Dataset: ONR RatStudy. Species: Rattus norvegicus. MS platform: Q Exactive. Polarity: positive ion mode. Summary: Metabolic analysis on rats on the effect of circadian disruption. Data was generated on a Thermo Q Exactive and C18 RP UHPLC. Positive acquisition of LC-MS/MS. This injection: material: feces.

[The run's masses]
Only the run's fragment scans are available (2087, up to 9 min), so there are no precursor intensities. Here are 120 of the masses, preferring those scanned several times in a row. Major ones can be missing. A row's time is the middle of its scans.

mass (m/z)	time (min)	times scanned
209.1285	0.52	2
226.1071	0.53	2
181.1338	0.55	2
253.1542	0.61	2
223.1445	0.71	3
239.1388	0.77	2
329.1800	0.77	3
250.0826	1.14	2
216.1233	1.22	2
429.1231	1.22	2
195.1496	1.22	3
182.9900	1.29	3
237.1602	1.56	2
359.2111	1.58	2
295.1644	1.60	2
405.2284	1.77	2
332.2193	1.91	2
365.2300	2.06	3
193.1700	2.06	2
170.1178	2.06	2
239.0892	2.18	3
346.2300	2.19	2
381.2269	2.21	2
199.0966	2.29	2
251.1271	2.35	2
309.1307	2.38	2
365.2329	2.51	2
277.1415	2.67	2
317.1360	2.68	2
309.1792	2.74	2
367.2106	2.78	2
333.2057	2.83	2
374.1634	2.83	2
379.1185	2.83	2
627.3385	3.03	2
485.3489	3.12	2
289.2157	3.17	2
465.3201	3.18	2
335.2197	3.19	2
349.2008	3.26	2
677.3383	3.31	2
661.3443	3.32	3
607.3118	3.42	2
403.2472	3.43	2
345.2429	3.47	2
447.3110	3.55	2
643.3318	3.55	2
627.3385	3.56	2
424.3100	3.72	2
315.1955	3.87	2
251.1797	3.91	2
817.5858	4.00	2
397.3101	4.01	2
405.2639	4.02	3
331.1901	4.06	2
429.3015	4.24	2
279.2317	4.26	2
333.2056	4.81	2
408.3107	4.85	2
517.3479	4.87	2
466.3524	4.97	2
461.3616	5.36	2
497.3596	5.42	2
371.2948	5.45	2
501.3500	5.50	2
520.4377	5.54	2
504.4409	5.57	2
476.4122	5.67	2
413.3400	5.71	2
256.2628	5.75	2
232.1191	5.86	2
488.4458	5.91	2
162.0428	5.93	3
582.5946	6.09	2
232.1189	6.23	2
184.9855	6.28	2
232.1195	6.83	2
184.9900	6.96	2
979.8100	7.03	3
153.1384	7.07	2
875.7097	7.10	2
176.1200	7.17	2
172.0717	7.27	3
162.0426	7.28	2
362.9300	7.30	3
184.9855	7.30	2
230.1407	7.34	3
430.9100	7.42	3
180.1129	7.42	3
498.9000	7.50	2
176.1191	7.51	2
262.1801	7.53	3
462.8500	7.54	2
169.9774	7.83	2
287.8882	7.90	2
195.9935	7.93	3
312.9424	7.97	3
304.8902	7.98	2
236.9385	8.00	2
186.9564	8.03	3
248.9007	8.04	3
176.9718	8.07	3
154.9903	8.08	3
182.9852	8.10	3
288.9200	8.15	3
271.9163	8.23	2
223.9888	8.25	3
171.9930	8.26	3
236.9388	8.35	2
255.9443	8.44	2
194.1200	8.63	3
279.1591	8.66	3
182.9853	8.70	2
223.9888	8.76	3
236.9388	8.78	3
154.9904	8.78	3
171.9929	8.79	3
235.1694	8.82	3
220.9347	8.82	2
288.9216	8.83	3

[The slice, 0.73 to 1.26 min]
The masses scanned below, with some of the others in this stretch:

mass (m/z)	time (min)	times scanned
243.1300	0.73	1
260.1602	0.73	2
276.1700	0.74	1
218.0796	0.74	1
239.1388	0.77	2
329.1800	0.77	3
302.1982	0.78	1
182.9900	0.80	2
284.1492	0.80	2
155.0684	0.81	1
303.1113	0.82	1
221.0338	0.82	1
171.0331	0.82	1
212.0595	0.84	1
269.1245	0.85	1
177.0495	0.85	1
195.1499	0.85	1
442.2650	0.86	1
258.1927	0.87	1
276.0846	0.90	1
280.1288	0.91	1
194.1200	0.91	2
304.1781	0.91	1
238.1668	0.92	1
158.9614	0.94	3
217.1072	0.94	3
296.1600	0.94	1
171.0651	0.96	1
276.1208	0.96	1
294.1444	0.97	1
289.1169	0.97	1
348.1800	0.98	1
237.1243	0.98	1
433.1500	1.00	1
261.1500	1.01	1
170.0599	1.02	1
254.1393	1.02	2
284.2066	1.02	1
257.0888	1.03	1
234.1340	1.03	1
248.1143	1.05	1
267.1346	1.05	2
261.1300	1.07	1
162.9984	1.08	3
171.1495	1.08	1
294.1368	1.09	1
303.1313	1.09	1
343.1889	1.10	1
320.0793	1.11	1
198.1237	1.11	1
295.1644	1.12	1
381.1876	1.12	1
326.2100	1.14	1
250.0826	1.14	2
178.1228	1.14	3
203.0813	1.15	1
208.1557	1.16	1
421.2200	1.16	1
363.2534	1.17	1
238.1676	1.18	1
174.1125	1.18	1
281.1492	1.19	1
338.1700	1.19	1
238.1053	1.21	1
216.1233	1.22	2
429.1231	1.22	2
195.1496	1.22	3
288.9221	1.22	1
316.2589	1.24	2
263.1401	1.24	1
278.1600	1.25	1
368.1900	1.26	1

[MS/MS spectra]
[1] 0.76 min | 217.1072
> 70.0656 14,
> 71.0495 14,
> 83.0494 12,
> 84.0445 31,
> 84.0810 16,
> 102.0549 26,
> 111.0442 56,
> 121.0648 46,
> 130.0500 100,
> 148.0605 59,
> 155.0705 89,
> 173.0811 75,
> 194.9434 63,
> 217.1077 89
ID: Best ion formula, uncertain: C9H14N4NaO+. This scan alone may not settle the call.

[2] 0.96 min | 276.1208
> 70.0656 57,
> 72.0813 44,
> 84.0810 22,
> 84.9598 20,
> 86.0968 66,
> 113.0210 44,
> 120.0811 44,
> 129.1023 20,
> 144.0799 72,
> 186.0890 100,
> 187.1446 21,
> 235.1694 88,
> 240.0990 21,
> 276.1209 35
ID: C13H19NNaO4+; most likely C13H19NO4 as [M+Na]+. No structure assigned. This ion alone may not settle the call. (p = 0.89).
Annotated peaks: m/z 70.0656 C4H8N+ | m/z 72.0813 C4H10N+ | m/z 84.0810 C5H10N+ | m/z 86.0968 C5H12N+ | m/z 113.0210 C3H6NaO3+ | m/z 120.0811 C8H10N+ | m/z 144.0799 C10H10N+ | m/z 186.0890 C10H13NNaO+ (C3H6O3 lost) | m/z 276.1209 C13H19NNaO4+ precursor

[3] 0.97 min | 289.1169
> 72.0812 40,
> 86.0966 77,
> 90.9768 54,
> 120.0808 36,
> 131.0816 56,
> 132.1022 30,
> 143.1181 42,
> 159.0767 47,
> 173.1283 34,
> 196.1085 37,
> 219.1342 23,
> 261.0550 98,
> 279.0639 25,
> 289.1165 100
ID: Best ion formula, uncertain: C13H18N2NaO4+. This ion alone may not settle the call. (p = 0.82).
Annotated peaks: m/z 72.0812 C4H10N+ | m/z 86.0966 C5H12N+ | m/z 120.0808 C8H10N+ | m/z 131.0816 C5H11N2O2+ | m/z 132.1022 C6H14NO2+ | m/z 143.1181 C7H15N2O+ | m/z 159.0767 C6H11N2O3+ | m/z 196.1085 C12H15NNa+ (CH3NO4 lost) | m/z 289.1165 C13H18N2NaO4+ precursor

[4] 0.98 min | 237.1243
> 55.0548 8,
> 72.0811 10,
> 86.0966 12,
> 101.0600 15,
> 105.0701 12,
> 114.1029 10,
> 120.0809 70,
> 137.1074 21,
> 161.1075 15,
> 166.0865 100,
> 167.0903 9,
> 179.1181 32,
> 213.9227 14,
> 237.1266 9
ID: C12H17N2O3+; most likely C12H16N2O3 as [M+H]+. No structure assigned. (p = 0.94). Class: Carboxylic acids and derivatives.
Possible structures for C12H16N2O3 [M+H]+ (probability): Ala-phe, CC(N)C(=O)NC(Cc1ccccc1)C(=O)O, p=26% | beta-Ala-Phe, NCCC(=O)NC(Cc1ccccc1)C(=O)O, p=5% | 2-[[2-(methylamino)acetyl]amino]-3-phenylpropanoic acid, CNCC(=O)NC(Cc1ccccc1)C(=O)O (in silico), p=3% | not listed, p=66%
Annotated peaks: m/z 55.0548 C4H7+ | m/z 72.0811 C4H10N+ | m/z 86.0966 C5H12N+ | m/z 101.0600 C5H9O2+ | m/z 105.0701 C8H9+ | m/z 120.0809 C8H10N+ | m/z 137.1074 C8H13N2+ | m/z 161.1075 C10H13N2+ (C2H4O3 lost) | m/z 166.0865 C9H12NO2+ (C3H5NO lost) | m/z 179.1181 C10H15N2O+ (C2H2O2 lost)

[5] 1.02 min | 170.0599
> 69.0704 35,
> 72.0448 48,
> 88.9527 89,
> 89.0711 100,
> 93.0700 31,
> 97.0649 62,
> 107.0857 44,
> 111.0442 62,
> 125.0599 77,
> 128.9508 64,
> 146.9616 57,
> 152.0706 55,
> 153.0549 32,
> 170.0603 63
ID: Best ion formula, uncertain: C11H8NO+. This ion alone may not settle the call. Some main peaks are unassigned, so the spectrum may be mixed.

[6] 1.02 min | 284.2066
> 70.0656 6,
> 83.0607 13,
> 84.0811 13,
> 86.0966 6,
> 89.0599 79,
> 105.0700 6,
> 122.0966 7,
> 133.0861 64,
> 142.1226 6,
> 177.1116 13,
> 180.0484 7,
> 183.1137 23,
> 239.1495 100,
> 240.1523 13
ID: C12H30NO6+; most likely C12H26O6 as [M+NH4]+. No structure assigned. (p = 0.86). Class: Organooxygen compounds. This scan alone may not settle the call.
Possible structures for C12H26O6 [M+NH4]+ (probability): 3,6,9,12,15-Pentaoxaheptadecan-1-ol, CCOCCOCCOCCOCCOCCO, p=49% | not listed, p=51%
Annotated peaks: m/z 89.0599 C4H9O2+ | m/z 105.0700 C8H9+ | m/z 133.0861 C6H13O3+ | m/z 239.1495 C10H23O6+ (C2H7N lost)

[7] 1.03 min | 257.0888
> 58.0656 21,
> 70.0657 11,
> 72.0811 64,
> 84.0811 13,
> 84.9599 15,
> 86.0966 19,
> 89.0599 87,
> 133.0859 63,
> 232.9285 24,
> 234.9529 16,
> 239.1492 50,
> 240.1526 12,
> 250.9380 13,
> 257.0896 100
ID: Low-mass fragments fit 89.0599 C4H9O2+, 86.0966 C5H12N+, 84.0811 C5H10N+, 72.0811 C4H10N+, 70.0657 C4H8N+, 58.0656 C3H8N+. Often a marker: 89.0599 (polyethylene glycol unit), 86.0966 (leucine or isoleucine immonium), 84.0811 (lysine or pipecolate immonium); isomers are possible. No confident formula. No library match.

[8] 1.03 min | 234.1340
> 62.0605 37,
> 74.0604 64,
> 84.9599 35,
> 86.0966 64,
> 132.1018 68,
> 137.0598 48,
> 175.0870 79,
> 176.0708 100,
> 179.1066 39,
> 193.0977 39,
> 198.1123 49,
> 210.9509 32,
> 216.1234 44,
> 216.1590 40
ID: C10H20NO5+; most likely C10H19NO5 as [M+H]+. No structure assigned. (p = 0.95).
Annotated peaks: m/z 62.0605 C2H8NO+ | m/z 74.0604 C3H8NO+ | m/z 86.0966 C5H12N+ | m/z 132.1018 C6H14NO2+ | m/z 137.0598 C8H9O2+ | m/z 198.1123 C10H16NO3+ (2 H2O lost) | m/z 216.1234 C10H18NO4+ (H2O lost)

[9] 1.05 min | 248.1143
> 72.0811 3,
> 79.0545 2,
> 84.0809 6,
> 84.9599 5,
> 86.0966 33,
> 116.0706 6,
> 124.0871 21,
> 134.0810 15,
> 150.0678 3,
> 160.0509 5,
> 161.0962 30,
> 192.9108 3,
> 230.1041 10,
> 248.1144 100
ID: Neutral losses: H2O to 230.1041. Low-mass fragments fit 134.0810 C5H12NO3+, 116.0706 C5H10NO2+, 86.0966 C5H12N+, 84.0809 C5H10N+, 79.0545 C6H7+, 72.0811 C4H10N+. Often a marker: 86.0966 (leucine or isoleucine immonium), 84.0809 (lysine or pipecolate immonium); isomers are possible. No confident formula. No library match.

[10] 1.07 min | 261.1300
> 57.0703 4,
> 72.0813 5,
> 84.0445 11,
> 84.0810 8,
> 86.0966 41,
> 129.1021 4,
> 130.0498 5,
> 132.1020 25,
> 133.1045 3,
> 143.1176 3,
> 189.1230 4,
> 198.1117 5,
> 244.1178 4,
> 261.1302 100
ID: Low-mass fragments fit 57.0703 C4H9+. No confident formula. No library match.

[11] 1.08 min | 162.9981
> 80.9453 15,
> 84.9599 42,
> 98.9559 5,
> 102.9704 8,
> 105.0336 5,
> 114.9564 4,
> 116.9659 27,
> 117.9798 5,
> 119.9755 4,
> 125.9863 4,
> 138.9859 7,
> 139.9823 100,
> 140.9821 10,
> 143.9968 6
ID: Reads as inorganic or metal-containing ion. This scan alone may not settle the call. (p = 0.77)

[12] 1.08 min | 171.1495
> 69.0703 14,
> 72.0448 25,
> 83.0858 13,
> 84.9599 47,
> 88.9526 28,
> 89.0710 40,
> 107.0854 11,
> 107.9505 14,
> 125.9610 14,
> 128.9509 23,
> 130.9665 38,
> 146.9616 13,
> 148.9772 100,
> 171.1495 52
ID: Best ion formula, uncertain: C9H19N2O+. Some main peaks are unassigned, so the spectrum may be mixed.

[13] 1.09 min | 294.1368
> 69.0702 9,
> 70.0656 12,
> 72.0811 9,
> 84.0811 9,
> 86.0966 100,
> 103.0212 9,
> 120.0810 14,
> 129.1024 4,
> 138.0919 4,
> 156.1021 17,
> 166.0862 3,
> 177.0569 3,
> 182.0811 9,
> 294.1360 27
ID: Tentative formulas, best first: C12H24NO5S+, score 0.65. The first would be C12H23NO5S as [M+H]+. Assuming C12H24NO5S+: fragments: 182.0811 C9H12NO3+, 156.1021 C8H14NO2+, 120.0810 C8H10N+, 103.0212 C4H7OS+, 86.0966 C5H12N+, 84.0811 C5H10N+, 72.0811 C4H10N+, 70.0656 C4H8N+, 69.0702 C5H9+. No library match.

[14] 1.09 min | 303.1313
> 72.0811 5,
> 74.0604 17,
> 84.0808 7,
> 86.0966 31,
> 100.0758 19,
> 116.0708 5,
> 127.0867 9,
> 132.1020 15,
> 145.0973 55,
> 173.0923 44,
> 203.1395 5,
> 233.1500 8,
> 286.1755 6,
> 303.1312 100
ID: Best ion formula, uncertain: C14H20N2NaO4+. This ion alone may not settle the call. (p = 0.63).
Annotated peaks: m/z 72.0811 C4H10N+ | m/z 74.0604 C3H8NO+ | m/z 84.0808 C5H10N+ | m/z 86.0966 C5H12N+ | m/z 100.0758 C5H10NO+ | m/z 116.0708 C5H10NO2+ | m/z 127.0867 C6H11N2O+ | m/z 132.1020 C6H14NO2+ | m/z 145.0973 C6H13N2O2+ | m/z 173.0923 C7H13N2O3+ | m/z 303.1312 C14H20N2NaO4+ precursor

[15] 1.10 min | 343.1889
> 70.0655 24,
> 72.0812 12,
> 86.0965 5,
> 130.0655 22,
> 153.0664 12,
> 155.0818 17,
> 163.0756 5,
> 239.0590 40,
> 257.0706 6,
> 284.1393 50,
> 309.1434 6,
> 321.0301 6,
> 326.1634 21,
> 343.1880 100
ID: C17H23N6O2+; most likely C17H22N6O2 as [M+H]+. No structure assigned. This scan alone may not settle the call. (p = 0.83).
Possible structures for C17H22N6O2 [M+H]+ (probability): NC(N)=NCCCC1NC(=O)C(Cc2c[nH]c3ccccc23)NC1=O, p=40% | not listed, p=60%
Annotated peaks: m/z 70.0655 C4H8N+ | m/z 72.0812 C4H10N+ | m/z 86.0965 C5H12N+ | m/z 130.0655 C9H8N+ | m/z 153.0664 C7H9N2O2+ | m/z 155.0818 C7H11N2O2+ | m/z 163.0756 C10H11O2+ | m/z 284.1393 C16H18N3O2+ (CH5N3 lost) | m/z 326.1634 C17H20N5O2+ (NH3 lost) | m/z 343.1880 C17H23N6O2+ precursor

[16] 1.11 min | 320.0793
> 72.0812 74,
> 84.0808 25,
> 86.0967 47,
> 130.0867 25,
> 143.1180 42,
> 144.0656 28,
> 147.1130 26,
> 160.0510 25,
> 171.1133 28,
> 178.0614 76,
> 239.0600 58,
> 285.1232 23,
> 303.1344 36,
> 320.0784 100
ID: Low-mass fragments fit 144.0656 C6H10NO3+, 86.0967 C5H12N+, 84.0808 C5H10N+, 72.0812 C4H10N+. Often a marker: 86.0967 (leucine or isoleucine immonium), 84.0808 (lysine or pipecolate immonium); isomers are possible. Tentative formulas, best first: C15H15ClN3O3+, score 0.10. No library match.

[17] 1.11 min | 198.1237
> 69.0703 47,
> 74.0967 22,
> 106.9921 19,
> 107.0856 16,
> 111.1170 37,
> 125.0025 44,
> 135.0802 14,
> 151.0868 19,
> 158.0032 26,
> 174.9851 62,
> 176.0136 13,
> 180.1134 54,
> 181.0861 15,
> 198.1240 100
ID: C9H16N3O2+; most likely C9H15N3O2 as [M+H]+. No structure assigned. This scan alone may not settle the call. (p = 0.78).
Annotated peaks: m/z 69.0703 C5H9+ | m/z 74.0967 C4H12N+ | m/z 107.0856 C8H11+ (CH5N3O2 lost) | m/z 111.1170 C8H15+ (CHN3O2 lost) | m/z 151.0868 C8H11N2O+ (CH5NO lost) | m/z 180.1134 C9H14N3O+ (H2O lost) | m/z 198.1240 C9H16N3O2+ precursor

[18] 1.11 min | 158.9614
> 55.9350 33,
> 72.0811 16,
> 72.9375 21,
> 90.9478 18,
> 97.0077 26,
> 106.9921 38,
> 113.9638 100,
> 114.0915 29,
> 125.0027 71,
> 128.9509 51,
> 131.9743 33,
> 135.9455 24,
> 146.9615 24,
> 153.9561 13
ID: Reads as salt cluster ion. (p = 0.80)

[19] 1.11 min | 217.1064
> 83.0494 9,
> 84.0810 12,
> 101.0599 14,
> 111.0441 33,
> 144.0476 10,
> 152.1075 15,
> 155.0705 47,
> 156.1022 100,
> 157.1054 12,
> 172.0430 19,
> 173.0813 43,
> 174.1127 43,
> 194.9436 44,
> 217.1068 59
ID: Low-mass fragments fit 152.1075 C9H14NO+, 84.0810 C5H10N+. No confident formula. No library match.

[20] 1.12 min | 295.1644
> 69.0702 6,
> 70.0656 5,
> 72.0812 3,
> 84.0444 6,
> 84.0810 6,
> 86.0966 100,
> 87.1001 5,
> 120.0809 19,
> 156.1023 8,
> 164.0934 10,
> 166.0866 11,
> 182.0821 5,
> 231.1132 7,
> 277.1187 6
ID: C15H23N2O4+; most likely C15H22N2O4 as [M+H]+. No structure assigned. (p = 0.98). Class: Carboxylic acids and derivatives.
Possible structures for C15H22N2O4 [M+H]+ (probability): Ile-Tyr, CCC(C)C(N)C(=O)NC(Cc1ccc(O)cc1)C(=O)O, p=27% | H-Leu-Tyr-OH, CC(C)CC(N)C(=O)NC(Cc1ccc(O)cc1)C(=O)O, p=11% | not listed, p=62%
Annotated peaks: m/z 69.0702 C5H9+ | m/z 70.0656 C4H8N+ | m/z 84.0444 C4H6NO+ | m/z 84.0810 C5H10N+ | m/z 86.0966 C5H12N+ | m/z 120.0809 C8H10N+ | m/z 156.1023 C8H14NO2+ | m/z 166.0866 C9H12NO2+ | m/z 182.0821 C9H12NO3+ | m/z 231.1132 C13H15N2O2+

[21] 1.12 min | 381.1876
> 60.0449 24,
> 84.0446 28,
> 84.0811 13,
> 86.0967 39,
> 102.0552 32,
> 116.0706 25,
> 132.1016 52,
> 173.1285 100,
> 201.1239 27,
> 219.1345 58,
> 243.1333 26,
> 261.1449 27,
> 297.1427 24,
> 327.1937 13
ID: C15H29N2O9+; most likely C15H28N2O9 as [M+H]+. No structure assigned. (p = 0.94). Class: Carboxylic acids and derivatives.
Annotated peaks: m/z 60.0449 C2H6NO+ | m/z 84.0446 C4H6NO+ | m/z 84.0811 C5H10N+ | m/z 86.0967 C5H12N+ | m/z 102.0552 C4H8NO2+ | m/z 116.0706 C5H10NO2+ | m/z 132.1016 C6H14NO2+ | m/z 173.1285 C8H17N2O2+ | m/z 201.1239 C9H17N2O3+ | m/z 219.1345 C9H19N2O4+ | m/z 243.1333 C11H19N2O4+ | m/z 261.1449 C11H21N2O5+

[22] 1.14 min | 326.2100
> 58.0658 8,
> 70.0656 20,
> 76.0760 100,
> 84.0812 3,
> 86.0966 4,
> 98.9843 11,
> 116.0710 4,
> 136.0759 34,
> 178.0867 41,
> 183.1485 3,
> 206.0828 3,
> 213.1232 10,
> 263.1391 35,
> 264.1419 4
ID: Best ion formula, uncertain: C16H28N3O4+. This scan alone may not settle the call. (p = 0.66).
Possible structures for C16H27N3O4 [M+H]+ (probability): Ile-Pro-Pro, CCC(C)C(N)C(=O)N1CCCC1C(=O)N1CCCC1C(=O)O, p=35% | Leu-Pro-Pro, CC(C)CC(N)C(=O)N1CCCC1C(=O)N1CCCC1C(=O)O, p=8% | not listed, p=57%
Annotated peaks: m/z 58.0658 C3H8N+ | m/z 70.0656 C4H8N+ | m/z 76.0760 C3H10NO+ | m/z 86.0966 C5H12N+ | m/z 136.0759 C8H10NO+ | m/z 178.0867 C10H12NO2+ | m/z 213.1232 C10H17N2O3+ | m/z 263.1391 C14H19N2O3+

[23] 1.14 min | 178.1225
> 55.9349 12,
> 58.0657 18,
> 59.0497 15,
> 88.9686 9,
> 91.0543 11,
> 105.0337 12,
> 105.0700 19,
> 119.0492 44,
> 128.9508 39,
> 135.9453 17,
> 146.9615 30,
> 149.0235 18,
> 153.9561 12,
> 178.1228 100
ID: Tentatively trimethyl(phenacyl)azanium, C[N+](C)(C)CC(=O)c1ccccc1 (C11H16NO, [M]+).

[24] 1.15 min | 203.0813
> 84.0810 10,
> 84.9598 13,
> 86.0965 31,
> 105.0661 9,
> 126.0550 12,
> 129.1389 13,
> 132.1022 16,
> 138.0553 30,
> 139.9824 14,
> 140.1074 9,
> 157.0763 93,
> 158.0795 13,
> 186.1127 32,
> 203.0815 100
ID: C11H11N2O2+; most likely C11H10N2O2 as [M+H]+. No structure assigned.

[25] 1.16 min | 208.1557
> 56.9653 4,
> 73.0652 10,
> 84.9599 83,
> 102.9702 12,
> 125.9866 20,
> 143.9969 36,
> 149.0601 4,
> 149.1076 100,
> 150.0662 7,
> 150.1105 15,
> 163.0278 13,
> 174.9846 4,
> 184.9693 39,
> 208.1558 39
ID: Best ion formula, uncertain: C9H22NO4+. This spectrum alone may not be enough to confirm it. Some main peaks are unassigned, so the spectrum may be mixed.

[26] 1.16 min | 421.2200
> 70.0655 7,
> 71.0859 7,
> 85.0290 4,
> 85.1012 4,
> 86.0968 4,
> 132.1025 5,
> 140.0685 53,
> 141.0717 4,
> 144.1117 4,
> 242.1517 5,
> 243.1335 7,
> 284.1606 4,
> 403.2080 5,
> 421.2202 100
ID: Low-mass fragments fit 132.1025 C6H14NO2+, 86.0968 C5H12N+, 85.1012 C6H13+, 85.0290 C4H5O2+, 71.0859 C5H11+, 70.0655 C4H8N+. No confident formula. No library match.

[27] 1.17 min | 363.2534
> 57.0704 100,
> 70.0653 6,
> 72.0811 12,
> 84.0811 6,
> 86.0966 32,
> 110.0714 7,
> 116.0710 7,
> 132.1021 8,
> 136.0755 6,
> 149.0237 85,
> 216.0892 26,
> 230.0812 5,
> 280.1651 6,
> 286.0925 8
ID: Low-mass fragments fit 116.0710 C5H10NO2+, 86.0966 C5H12N+, 84.0811 C5H10N+, 72.0811 C4H10N+, 70.0653 C4H8N+, 57.0704 C4H9+. Often a marker: 86.0966 (leucine or isoleucine immonium); isomers are possible. No confident formula. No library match.

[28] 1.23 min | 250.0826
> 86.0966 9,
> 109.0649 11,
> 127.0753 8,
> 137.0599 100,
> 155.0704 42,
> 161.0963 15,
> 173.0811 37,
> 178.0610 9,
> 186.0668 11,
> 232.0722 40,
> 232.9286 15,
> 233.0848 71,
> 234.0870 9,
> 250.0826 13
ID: C11H12N3O4+; most likely C11H11N3O4 as [M+H]+. No structure assigned. (p = 0.70).
Annotated peaks: m/z 109.0649 C7H9O+ | m/z 137.0599 C8H9O2+ | m/z 155.0704 C8H11O3+ (C3HN3O lost) | m/z 178.0610 C8H8N3O2+ (C3H4O2 lost) | m/z 186.0668 C10H8N3O+ (CH2O2 + H2O lost) | m/z 232.0722 C11H10N3O3+ (H2O lost) | m/z 250.0826 C11H12N3O4+ precursor

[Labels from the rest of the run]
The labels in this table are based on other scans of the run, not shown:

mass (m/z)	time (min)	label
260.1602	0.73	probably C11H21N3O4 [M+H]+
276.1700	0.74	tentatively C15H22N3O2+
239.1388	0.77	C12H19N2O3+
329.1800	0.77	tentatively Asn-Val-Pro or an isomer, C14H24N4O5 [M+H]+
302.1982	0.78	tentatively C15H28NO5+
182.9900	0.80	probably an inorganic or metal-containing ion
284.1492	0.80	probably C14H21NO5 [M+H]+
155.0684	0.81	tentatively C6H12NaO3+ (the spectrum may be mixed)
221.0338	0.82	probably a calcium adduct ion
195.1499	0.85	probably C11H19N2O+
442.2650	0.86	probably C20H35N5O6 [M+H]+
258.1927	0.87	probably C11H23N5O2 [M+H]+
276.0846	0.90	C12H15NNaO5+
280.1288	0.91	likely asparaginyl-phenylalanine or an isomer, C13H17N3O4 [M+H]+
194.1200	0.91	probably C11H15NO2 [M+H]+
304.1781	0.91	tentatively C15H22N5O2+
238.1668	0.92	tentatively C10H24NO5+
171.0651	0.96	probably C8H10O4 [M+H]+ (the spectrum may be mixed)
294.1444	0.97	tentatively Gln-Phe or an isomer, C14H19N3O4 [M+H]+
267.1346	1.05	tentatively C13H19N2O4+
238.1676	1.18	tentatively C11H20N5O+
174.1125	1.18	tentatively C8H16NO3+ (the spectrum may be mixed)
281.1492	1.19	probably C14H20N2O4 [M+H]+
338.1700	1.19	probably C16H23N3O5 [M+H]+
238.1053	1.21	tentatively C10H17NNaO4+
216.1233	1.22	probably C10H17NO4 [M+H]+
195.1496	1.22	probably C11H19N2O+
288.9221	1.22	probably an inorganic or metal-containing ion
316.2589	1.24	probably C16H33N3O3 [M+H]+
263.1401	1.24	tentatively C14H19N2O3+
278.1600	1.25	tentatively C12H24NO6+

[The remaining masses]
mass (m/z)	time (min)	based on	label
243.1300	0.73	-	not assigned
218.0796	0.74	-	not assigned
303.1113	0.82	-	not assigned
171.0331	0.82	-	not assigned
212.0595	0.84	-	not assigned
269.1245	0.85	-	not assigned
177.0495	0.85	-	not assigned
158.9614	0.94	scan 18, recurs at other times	probably a salt cluster ion (perhaps background, or a peak's tail)
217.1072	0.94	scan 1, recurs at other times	tentatively C9H14N4NaO+ (perhaps background, or a peak's tail)
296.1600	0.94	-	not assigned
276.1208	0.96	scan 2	probably C13H19NO4 [M+Na]+
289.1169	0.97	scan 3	tentatively C13H18N2NaO4+
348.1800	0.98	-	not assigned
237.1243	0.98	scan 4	probably C12H16N2O3 [M+H]+
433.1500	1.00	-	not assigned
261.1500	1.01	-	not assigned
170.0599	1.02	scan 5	tentatively C11H8NO+ (the spectrum may be mixed)
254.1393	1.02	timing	probably [M+H]+ of the molecule that gives 276.1208 (C13H19NO4)
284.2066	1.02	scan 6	probably C12H26O6 [M+NH4]+
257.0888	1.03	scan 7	not assigned
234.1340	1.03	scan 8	probably C10H19NO5 [M+H]+
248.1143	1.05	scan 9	not assigned
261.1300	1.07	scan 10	not assigned
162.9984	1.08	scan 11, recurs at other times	probably an inorganic or metal-containing ion (perhaps background, or a peak's tail)
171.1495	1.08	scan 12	tentatively C9H19N2O+ (the spectrum may be mixed)
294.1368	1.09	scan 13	not assigned
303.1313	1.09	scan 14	tentatively C14H20N2NaO4+
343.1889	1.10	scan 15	probably C17H22N6O2 [M+H]+
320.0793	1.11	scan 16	not assigned
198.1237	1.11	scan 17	probably C9H15N3O2 [M+H]+
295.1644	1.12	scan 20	probably C15H22N2O4 [M+H]+
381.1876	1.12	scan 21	probably C15H28N2O9 [M+H]+
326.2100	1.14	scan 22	tentatively C16H28N3O4+
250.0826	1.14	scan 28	probably C11H11N3O4 [M+H]+
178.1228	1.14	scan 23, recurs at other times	tentatively trimethyl(phenacyl)azanium, C11H16NO [M]+ (perhaps background, or a peak's tail)
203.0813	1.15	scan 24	probably C11H10N2O2 [M+H]+
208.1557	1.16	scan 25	tentatively C9H22NO4+ (the spectrum may be mixed)
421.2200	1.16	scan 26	not assigned
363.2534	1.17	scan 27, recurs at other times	not assigned (perhaps background, or a peak's tail)
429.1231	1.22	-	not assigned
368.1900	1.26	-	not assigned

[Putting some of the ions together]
- At 0.96 min, 2 masses probably come from one molecule, C13H19NO4: 276.1208 [M+Na]+ and 254.1393 [M+H]+.